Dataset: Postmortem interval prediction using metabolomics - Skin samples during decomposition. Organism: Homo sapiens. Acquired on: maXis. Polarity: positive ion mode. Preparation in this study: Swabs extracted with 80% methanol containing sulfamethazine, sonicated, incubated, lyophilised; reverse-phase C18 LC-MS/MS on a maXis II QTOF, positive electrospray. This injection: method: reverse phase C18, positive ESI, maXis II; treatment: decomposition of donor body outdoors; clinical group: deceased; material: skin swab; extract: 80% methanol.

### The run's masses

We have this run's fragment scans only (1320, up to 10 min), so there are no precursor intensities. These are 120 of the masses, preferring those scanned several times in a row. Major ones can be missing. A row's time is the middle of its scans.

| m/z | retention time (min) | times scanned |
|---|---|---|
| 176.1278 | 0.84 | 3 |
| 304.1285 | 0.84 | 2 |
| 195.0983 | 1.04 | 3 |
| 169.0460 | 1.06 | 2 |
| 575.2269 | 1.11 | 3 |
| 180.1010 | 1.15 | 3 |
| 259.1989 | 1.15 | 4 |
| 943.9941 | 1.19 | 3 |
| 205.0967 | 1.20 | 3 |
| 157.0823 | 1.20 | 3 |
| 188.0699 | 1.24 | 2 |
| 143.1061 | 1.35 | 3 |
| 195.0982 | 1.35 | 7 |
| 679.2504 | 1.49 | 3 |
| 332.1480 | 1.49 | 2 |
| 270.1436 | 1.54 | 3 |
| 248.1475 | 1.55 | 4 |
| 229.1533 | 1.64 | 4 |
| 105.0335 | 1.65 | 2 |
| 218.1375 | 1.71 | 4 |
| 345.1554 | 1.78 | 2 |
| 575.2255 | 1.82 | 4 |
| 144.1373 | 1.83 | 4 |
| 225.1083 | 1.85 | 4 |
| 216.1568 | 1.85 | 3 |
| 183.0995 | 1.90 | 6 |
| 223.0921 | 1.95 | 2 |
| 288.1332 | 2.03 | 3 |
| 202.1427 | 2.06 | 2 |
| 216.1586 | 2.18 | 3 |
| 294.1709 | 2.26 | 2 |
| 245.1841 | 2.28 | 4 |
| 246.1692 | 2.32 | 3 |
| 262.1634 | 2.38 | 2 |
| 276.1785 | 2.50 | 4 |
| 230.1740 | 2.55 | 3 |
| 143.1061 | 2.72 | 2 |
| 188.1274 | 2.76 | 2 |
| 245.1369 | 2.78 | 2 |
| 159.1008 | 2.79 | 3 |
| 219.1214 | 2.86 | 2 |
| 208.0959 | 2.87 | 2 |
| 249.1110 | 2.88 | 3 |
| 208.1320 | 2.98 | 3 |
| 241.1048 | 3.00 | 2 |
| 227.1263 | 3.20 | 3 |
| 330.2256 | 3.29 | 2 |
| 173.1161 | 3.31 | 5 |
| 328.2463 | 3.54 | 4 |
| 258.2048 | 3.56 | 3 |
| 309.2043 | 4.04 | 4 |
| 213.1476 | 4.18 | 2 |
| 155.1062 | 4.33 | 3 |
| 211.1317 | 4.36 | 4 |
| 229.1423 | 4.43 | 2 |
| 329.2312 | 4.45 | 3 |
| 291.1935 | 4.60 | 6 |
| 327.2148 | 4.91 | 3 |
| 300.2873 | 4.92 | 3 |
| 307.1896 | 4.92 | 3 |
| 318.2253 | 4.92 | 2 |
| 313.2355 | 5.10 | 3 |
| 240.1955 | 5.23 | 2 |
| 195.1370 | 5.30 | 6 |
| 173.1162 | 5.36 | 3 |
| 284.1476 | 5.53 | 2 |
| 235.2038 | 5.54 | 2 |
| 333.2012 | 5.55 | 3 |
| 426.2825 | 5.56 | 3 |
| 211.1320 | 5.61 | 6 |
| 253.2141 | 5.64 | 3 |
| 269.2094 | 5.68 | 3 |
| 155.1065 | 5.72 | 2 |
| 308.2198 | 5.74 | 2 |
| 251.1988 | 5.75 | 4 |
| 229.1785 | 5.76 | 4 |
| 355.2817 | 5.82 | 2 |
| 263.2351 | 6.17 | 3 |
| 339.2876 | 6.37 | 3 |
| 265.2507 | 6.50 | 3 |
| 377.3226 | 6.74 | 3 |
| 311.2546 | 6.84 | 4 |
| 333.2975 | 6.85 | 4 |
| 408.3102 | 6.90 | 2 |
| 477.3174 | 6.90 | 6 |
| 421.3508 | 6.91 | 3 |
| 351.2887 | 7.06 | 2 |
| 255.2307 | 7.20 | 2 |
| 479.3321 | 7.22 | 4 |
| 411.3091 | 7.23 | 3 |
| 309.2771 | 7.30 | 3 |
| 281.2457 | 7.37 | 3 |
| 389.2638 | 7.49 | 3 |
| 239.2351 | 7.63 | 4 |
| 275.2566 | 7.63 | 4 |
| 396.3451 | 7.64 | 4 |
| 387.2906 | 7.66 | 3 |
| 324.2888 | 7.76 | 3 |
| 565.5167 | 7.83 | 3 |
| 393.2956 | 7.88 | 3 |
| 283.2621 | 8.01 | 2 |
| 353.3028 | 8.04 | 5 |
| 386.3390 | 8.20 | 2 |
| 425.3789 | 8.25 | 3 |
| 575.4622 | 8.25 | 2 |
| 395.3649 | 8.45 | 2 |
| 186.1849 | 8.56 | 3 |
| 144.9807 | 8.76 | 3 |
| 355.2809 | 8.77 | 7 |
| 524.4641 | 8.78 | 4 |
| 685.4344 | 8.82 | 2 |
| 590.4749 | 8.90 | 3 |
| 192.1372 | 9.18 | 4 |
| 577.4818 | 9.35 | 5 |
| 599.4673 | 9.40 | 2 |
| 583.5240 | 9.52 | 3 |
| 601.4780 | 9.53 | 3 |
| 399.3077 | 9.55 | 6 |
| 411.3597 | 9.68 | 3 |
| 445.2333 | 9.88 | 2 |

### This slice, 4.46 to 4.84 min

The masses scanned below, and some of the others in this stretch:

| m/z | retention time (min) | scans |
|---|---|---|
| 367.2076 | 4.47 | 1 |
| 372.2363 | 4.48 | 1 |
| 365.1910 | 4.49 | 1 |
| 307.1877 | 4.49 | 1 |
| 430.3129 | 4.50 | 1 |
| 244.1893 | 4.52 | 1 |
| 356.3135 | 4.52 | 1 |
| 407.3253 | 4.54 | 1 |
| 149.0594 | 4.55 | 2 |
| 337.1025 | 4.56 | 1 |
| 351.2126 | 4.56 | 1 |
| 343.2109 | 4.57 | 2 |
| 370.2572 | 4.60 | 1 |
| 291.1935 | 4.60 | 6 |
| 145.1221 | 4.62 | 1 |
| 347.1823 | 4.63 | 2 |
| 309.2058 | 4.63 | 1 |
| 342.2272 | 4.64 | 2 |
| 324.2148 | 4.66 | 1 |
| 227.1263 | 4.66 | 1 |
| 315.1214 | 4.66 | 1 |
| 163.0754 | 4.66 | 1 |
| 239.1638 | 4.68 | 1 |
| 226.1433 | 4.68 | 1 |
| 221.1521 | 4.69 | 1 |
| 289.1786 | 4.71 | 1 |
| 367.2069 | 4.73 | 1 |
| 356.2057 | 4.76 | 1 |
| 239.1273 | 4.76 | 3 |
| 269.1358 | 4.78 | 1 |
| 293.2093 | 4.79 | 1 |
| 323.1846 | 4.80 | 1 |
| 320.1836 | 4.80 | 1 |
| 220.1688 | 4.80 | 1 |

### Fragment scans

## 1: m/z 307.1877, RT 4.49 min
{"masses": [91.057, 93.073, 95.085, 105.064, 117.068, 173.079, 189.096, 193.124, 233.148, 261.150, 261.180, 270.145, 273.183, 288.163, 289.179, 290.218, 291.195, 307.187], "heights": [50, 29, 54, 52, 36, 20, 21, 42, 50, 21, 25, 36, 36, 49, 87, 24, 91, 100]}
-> Mass differences fit H2O to 289.179.

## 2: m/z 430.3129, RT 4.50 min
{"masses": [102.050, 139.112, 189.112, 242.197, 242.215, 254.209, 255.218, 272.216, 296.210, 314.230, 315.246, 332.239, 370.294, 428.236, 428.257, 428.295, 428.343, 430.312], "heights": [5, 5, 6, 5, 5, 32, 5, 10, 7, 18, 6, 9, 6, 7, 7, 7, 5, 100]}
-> Mass differences fit C2H4O2 to 370.294.

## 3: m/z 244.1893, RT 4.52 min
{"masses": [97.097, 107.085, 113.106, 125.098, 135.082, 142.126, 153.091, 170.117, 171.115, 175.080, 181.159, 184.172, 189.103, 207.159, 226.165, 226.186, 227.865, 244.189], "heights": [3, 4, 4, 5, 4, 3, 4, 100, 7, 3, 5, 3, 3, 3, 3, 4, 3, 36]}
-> Likely formula C13H25NO3 ([M+H]+, ion C13H26NO3+).
Peaks:
  m/z 107.085 C8H11+
  m/z 125.098 C8H13O+ (loss of C5H13NO2)
  m/z 170.117 C9H16NO2+ (loss of C4H10O)
  m/z 181.159 C12H21O+ (loss of CH5NO2)
  m/z 244.189 C13H26NO3+ precursor

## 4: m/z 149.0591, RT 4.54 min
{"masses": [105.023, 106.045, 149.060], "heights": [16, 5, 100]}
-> Tentative composition C9H9O2+. May be an in-source fragment.

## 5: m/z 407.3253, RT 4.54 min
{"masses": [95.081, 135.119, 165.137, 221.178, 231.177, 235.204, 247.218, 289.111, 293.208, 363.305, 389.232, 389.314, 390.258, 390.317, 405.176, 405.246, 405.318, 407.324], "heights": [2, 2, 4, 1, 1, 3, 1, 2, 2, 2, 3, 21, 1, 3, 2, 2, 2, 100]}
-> Tentative formulas, best first: C24H43N2O3+, score 0.80. The first would be C24H42N2O3 as [M+H]+. Under C24H43N2O3+: assigned ions: 389.314 C24H41N2O2+, 293.208 C18H29O3+, 247.218 C16H27N2+, 165.137 C10H17N2+. Mass differences fit H2O to 389.314.

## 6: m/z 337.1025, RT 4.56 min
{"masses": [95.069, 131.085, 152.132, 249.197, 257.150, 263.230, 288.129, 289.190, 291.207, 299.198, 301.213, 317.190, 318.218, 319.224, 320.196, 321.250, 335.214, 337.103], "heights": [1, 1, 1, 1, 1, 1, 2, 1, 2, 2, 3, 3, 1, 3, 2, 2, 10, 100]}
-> Tentative composition C18H18NaO5+. Another ion of the same compound would help confirm this.

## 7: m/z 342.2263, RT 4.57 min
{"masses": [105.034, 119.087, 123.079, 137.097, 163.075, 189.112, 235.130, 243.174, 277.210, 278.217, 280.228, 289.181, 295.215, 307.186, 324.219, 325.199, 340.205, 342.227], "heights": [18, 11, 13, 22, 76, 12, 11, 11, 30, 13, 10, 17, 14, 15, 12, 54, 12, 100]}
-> Tentative composition C18H32NO5+.
Peaks:
  m/z 105.034 C7H5O+
  m/z 119.087 C9H11+
  m/z 123.079 C8H11O+
  m/z 137.097 C9H13O+
  m/z 163.075 C10H11O2+
  m/z 189.112 C9H17O4+ (loss of C9H15NO)
  m/z 243.174 C17H23O+
  m/z 280.228 C17H30NO2+ (loss of CH2O3)
  m/z 289.181 C18H25O3+ (loss of 2 H2O + NH3)
  m/z 324.219 C18H30NO4+ (loss of H2O)
  m/z 325.199 C18H29O5+ (loss of NH3)
  m/z 342.227 C18H32NO5+ precursor

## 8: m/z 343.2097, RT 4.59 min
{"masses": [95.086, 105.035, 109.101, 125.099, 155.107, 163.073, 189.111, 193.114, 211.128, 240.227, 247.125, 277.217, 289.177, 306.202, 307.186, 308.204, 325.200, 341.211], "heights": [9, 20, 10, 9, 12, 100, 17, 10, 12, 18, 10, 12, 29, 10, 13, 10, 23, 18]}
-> Tentative composition C18H31O6+. Another ion of the same compound would help confirm this.

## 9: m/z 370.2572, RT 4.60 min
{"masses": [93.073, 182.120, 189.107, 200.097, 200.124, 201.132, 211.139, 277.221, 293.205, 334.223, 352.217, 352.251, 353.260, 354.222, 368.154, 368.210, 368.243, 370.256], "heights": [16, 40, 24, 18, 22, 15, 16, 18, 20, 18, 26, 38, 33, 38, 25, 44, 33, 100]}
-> Tentative composition C20H36NO5+. Some main peaks are unassigned, so the spectrum may be mixed.

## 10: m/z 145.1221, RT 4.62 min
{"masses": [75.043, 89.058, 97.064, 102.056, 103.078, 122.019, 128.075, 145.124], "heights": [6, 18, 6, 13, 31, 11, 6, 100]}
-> Likely formula C8H16O2 ([M+H]+, ion C8H17O2+).

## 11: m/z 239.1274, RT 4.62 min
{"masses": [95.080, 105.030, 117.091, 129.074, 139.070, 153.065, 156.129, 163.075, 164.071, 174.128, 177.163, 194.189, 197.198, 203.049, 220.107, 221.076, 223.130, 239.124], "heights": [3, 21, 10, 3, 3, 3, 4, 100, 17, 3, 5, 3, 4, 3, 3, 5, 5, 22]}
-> Likely formula C13H18O4 ([M+H]+, ion C13H19O4+). A better scan would help confirm this.
Peaks:
  m/z 117.091 C6H13O2+ (loss of C7H6O2)
  m/z 163.075 C10H11O2+ (loss of C3H8O2)

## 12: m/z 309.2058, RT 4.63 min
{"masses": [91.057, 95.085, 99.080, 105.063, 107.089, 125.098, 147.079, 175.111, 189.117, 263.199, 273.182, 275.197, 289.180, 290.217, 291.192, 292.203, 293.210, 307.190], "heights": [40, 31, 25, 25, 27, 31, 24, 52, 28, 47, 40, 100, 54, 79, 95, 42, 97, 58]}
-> Fragments with one fitting formula: 125.098 C8H13O+.

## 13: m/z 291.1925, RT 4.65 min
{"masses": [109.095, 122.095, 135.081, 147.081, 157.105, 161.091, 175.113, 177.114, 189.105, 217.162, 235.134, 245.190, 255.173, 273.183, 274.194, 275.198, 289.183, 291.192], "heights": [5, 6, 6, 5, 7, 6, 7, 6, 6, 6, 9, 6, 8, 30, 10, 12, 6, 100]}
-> Tentative formulas, best first: C18H27O3+, score 0.84. Under C18H27O3+: assigned ions: 273.183 C18H25O2+, 255.173 C18H23O+, 245.190 C17H25O+, 235.134 C14H19O3+, 175.113 C12H15O+, 147.081 C10H11O+, 135.081 C9H11O+. Mass differences fit H2O to 273.183, 2 H2O to 255.173, CH2O2 to 245.190.

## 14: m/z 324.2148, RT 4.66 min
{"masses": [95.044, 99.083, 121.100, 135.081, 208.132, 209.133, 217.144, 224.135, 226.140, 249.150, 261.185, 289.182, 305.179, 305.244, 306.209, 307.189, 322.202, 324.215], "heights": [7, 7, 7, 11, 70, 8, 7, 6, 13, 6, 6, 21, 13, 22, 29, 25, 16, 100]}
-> Tentative composition C18H30NO4+.
Peaks:
  m/z 121.100 C9H13+
  m/z 135.081 C9H11O+ (loss of C9H19NO3)
  m/z 208.132 C12H18NO2+ (loss of C6H12O2)
  m/z 217.144 C11H21O4+ (loss of C7H9N)
  m/z 249.150 C15H21O3+ (loss of C3H9NO)
  m/z 261.185 C17H25O2+ (loss of CH5NO2)
  m/z 289.182 C18H25O3+ (loss of H2O + NH3)
  m/z 306.209 C18H28NO3+ (loss of H2O)
  m/z 307.189 C18H27O4+ (loss of NH3)
  m/z 324.215 C18H30NO4+ precursor

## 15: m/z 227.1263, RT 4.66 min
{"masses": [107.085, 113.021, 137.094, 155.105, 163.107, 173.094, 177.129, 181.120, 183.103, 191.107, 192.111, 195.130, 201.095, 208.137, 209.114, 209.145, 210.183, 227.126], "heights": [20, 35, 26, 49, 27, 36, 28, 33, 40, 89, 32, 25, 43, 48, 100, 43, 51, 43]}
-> Tentative composition C12H19O4+.

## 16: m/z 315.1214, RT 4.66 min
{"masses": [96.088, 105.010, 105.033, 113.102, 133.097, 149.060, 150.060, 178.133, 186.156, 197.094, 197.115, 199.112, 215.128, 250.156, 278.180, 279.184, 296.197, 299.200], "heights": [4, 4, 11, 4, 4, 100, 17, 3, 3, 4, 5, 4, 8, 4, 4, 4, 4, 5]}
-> Tentative composition C18H19O5+.
Ranked candidates for C18H18O5 [M+H]+:
  Diethylene glycol dibenzoate, O=C(OCCOCCOC(=O)c1ccccc1)c1ccccc1 (21%)
  none of these (79%)
Peaks:
  m/z 105.033 C7H5O+
  m/z 149.060 C9H9O2+ (loss of C9H10O3)
  m/z 199.112 C14H15O+ (loss of C4H4O4)

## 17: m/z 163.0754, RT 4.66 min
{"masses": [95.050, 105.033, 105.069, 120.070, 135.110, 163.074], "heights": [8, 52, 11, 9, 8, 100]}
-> Likely formula C10H10O2 ([M+H]+, ion C10H11O2+).
Ranked candidates for C10H10O2 [M+H]+:
  1-(7-methoxycyclohepta-1,3,4,6-tetraen-1-yl)ethanone, COC1=CC=C=CC=C1C(C)=O (18%)
  Benzoylacetone, CC(=O)CC(=O)c1ccccc1 (17%)
  Allyl benzoate, C=CCOC(=O)c1ccccc1 (13%)
  none of these (52%)
Peaks:
  m/z 95.050 C6H7O+ (loss of C4H4O)
  m/z 105.033 C7H5O+ (loss of C3H6O)
  m/z 105.069 C8H9+ (loss of C2H2O2)
  m/z 163.074 C10H11O2+ precursor

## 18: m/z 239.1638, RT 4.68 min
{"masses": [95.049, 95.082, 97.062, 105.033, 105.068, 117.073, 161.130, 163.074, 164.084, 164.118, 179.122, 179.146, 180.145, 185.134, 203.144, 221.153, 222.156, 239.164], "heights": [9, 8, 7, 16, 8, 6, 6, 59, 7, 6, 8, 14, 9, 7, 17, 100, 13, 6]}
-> Tentative composition C14H23O3+.
Peaks:
  m/z 95.049 C6H7O+ (loss of C8H16O2)
  m/z 105.033 C7H5O+
  m/z 105.068 C8H9+ (loss of C6H14O3)
  m/z 185.134 C14H17+ (loss of 3 H2O)
  m/z 203.144 C14H19O+ (loss of 2 H2O)
  m/z 221.153 C14H21O2+ (loss of H2O)
  m/z 239.164 C14H23O3+ precursor

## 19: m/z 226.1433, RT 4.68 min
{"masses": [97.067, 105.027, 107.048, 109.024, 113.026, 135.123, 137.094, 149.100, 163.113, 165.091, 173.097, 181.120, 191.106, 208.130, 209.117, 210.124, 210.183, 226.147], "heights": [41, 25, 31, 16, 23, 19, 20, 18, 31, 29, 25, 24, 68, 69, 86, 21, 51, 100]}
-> Mass differences fit NH3 to 209.117, H2O + NH3 to 191.106.

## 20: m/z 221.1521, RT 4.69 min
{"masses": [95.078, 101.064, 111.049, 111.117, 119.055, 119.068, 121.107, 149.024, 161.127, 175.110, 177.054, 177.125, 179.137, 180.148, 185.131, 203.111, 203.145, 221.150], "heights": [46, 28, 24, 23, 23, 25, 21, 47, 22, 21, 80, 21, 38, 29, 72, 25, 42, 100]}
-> Mass differences fit 2 H2O to 185.131, C2H6O to 175.110. Fragments with one fitting formula: 111.117 C8H15+.

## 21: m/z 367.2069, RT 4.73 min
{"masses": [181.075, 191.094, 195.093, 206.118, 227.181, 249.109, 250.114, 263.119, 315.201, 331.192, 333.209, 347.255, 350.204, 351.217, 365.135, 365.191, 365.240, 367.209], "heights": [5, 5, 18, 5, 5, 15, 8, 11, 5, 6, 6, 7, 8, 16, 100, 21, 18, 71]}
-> Tentative composition C18H32NaO6+. This spectrum alone may not be enough to confirm it.

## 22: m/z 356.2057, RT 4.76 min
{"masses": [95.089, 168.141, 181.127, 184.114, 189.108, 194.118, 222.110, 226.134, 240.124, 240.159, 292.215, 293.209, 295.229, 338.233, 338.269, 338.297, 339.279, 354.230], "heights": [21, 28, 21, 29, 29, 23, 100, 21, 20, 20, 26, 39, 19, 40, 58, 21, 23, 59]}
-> Tentative composition C18H30NO6+.

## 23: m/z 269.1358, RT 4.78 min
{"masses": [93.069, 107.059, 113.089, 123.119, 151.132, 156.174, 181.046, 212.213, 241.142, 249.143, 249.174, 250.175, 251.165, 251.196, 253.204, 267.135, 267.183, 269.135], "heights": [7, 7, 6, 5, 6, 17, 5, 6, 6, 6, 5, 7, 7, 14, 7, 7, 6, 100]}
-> The ion is C12H22NaO5+. Another ion of the same compound would help confirm this.

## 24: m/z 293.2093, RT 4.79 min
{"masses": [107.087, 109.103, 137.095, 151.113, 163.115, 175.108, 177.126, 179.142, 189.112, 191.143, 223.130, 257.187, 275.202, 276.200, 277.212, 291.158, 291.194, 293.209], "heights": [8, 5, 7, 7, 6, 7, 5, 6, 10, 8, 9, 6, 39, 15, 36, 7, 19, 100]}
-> Tentative composition C18H29O3+.

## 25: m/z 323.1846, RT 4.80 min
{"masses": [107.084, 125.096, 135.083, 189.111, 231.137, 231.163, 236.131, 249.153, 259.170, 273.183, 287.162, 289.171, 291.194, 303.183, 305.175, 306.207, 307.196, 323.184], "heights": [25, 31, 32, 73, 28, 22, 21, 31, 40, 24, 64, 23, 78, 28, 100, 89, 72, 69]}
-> Tentative composition C18H27O5+.

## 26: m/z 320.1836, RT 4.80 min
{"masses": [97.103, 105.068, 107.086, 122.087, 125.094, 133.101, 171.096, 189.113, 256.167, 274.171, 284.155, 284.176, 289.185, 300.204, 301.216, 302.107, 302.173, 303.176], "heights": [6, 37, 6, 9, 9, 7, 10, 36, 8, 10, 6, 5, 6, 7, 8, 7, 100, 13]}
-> Likely formula C18H25NO4 ([M+H]+, ion C18H26NO4+). A better scan would help confirm this.
Peaks:
  m/z 97.103 C7H13+
  m/z 107.086 C8H11+
  m/z 133.101 C10H13+ (loss of C8H13NO4)
  m/z 189.113 C9H17O4+ (loss of C9H9N)
  m/z 302.173 C18H24NO3+ (loss of H2O)

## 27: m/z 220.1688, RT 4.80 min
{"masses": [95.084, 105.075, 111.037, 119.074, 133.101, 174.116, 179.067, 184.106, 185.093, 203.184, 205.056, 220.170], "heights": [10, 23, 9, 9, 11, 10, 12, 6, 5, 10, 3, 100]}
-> The ion is C14H22NO+. A better scan would help confirm this.

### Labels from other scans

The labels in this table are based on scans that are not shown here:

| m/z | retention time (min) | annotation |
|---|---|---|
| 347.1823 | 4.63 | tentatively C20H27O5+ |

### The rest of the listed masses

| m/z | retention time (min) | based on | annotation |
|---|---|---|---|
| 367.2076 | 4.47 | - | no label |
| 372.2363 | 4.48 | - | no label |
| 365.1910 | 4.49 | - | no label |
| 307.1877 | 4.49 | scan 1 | no label |
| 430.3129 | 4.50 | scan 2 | no label |
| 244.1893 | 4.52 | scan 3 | probably C13H25NO3 [M+H]+ |
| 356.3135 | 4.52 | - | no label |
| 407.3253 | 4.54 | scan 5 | no label |
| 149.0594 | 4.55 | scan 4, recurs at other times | tentatively C9H9O2+ (perhaps background, or a peak's tail) |
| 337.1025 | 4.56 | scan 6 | tentatively C18H18NaO5+ |
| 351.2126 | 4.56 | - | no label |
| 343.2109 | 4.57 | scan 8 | tentatively C18H31O6+ |
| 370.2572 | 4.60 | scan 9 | tentatively C20H36NO5+ (the spectrum may be mixed) |
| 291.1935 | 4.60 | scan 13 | no label |
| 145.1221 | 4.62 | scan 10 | probably C8H16O2 [M+H]+ |
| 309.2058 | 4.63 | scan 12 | no label |
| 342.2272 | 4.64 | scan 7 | tentatively C18H32NO5+ |
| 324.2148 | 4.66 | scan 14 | tentatively C18H30NO4+ |
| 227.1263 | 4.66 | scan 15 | tentatively C12H19O4+ |
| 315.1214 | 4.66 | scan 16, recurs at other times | tentatively C18H19O5+ (perhaps background, or a peak's tail) |
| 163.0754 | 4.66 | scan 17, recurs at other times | probably C10H10O2 [M+H]+ (perhaps background, or a peak's tail) |
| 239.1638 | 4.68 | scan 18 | tentatively C14H23O3+ |
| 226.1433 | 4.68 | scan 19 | no label |
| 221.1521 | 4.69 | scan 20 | no label |
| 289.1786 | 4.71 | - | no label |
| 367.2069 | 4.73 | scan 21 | tentatively C18H32NaO6+ |
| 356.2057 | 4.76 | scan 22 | tentatively C18H30NO6+ |
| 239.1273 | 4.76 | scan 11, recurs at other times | probably C13H18O4 [M+H]+ (perhaps background, or a peak's tail) |
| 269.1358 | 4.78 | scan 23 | probably C12H22NaO5+ |
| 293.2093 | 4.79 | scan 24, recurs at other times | tentatively C18H29O3+ (perhaps background, or a peak's tail) |
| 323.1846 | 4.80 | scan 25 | tentatively C18H27O5+ |
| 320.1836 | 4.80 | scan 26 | probably C18H25NO4 [M+H]+ |
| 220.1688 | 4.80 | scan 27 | probably C14H22NO+ |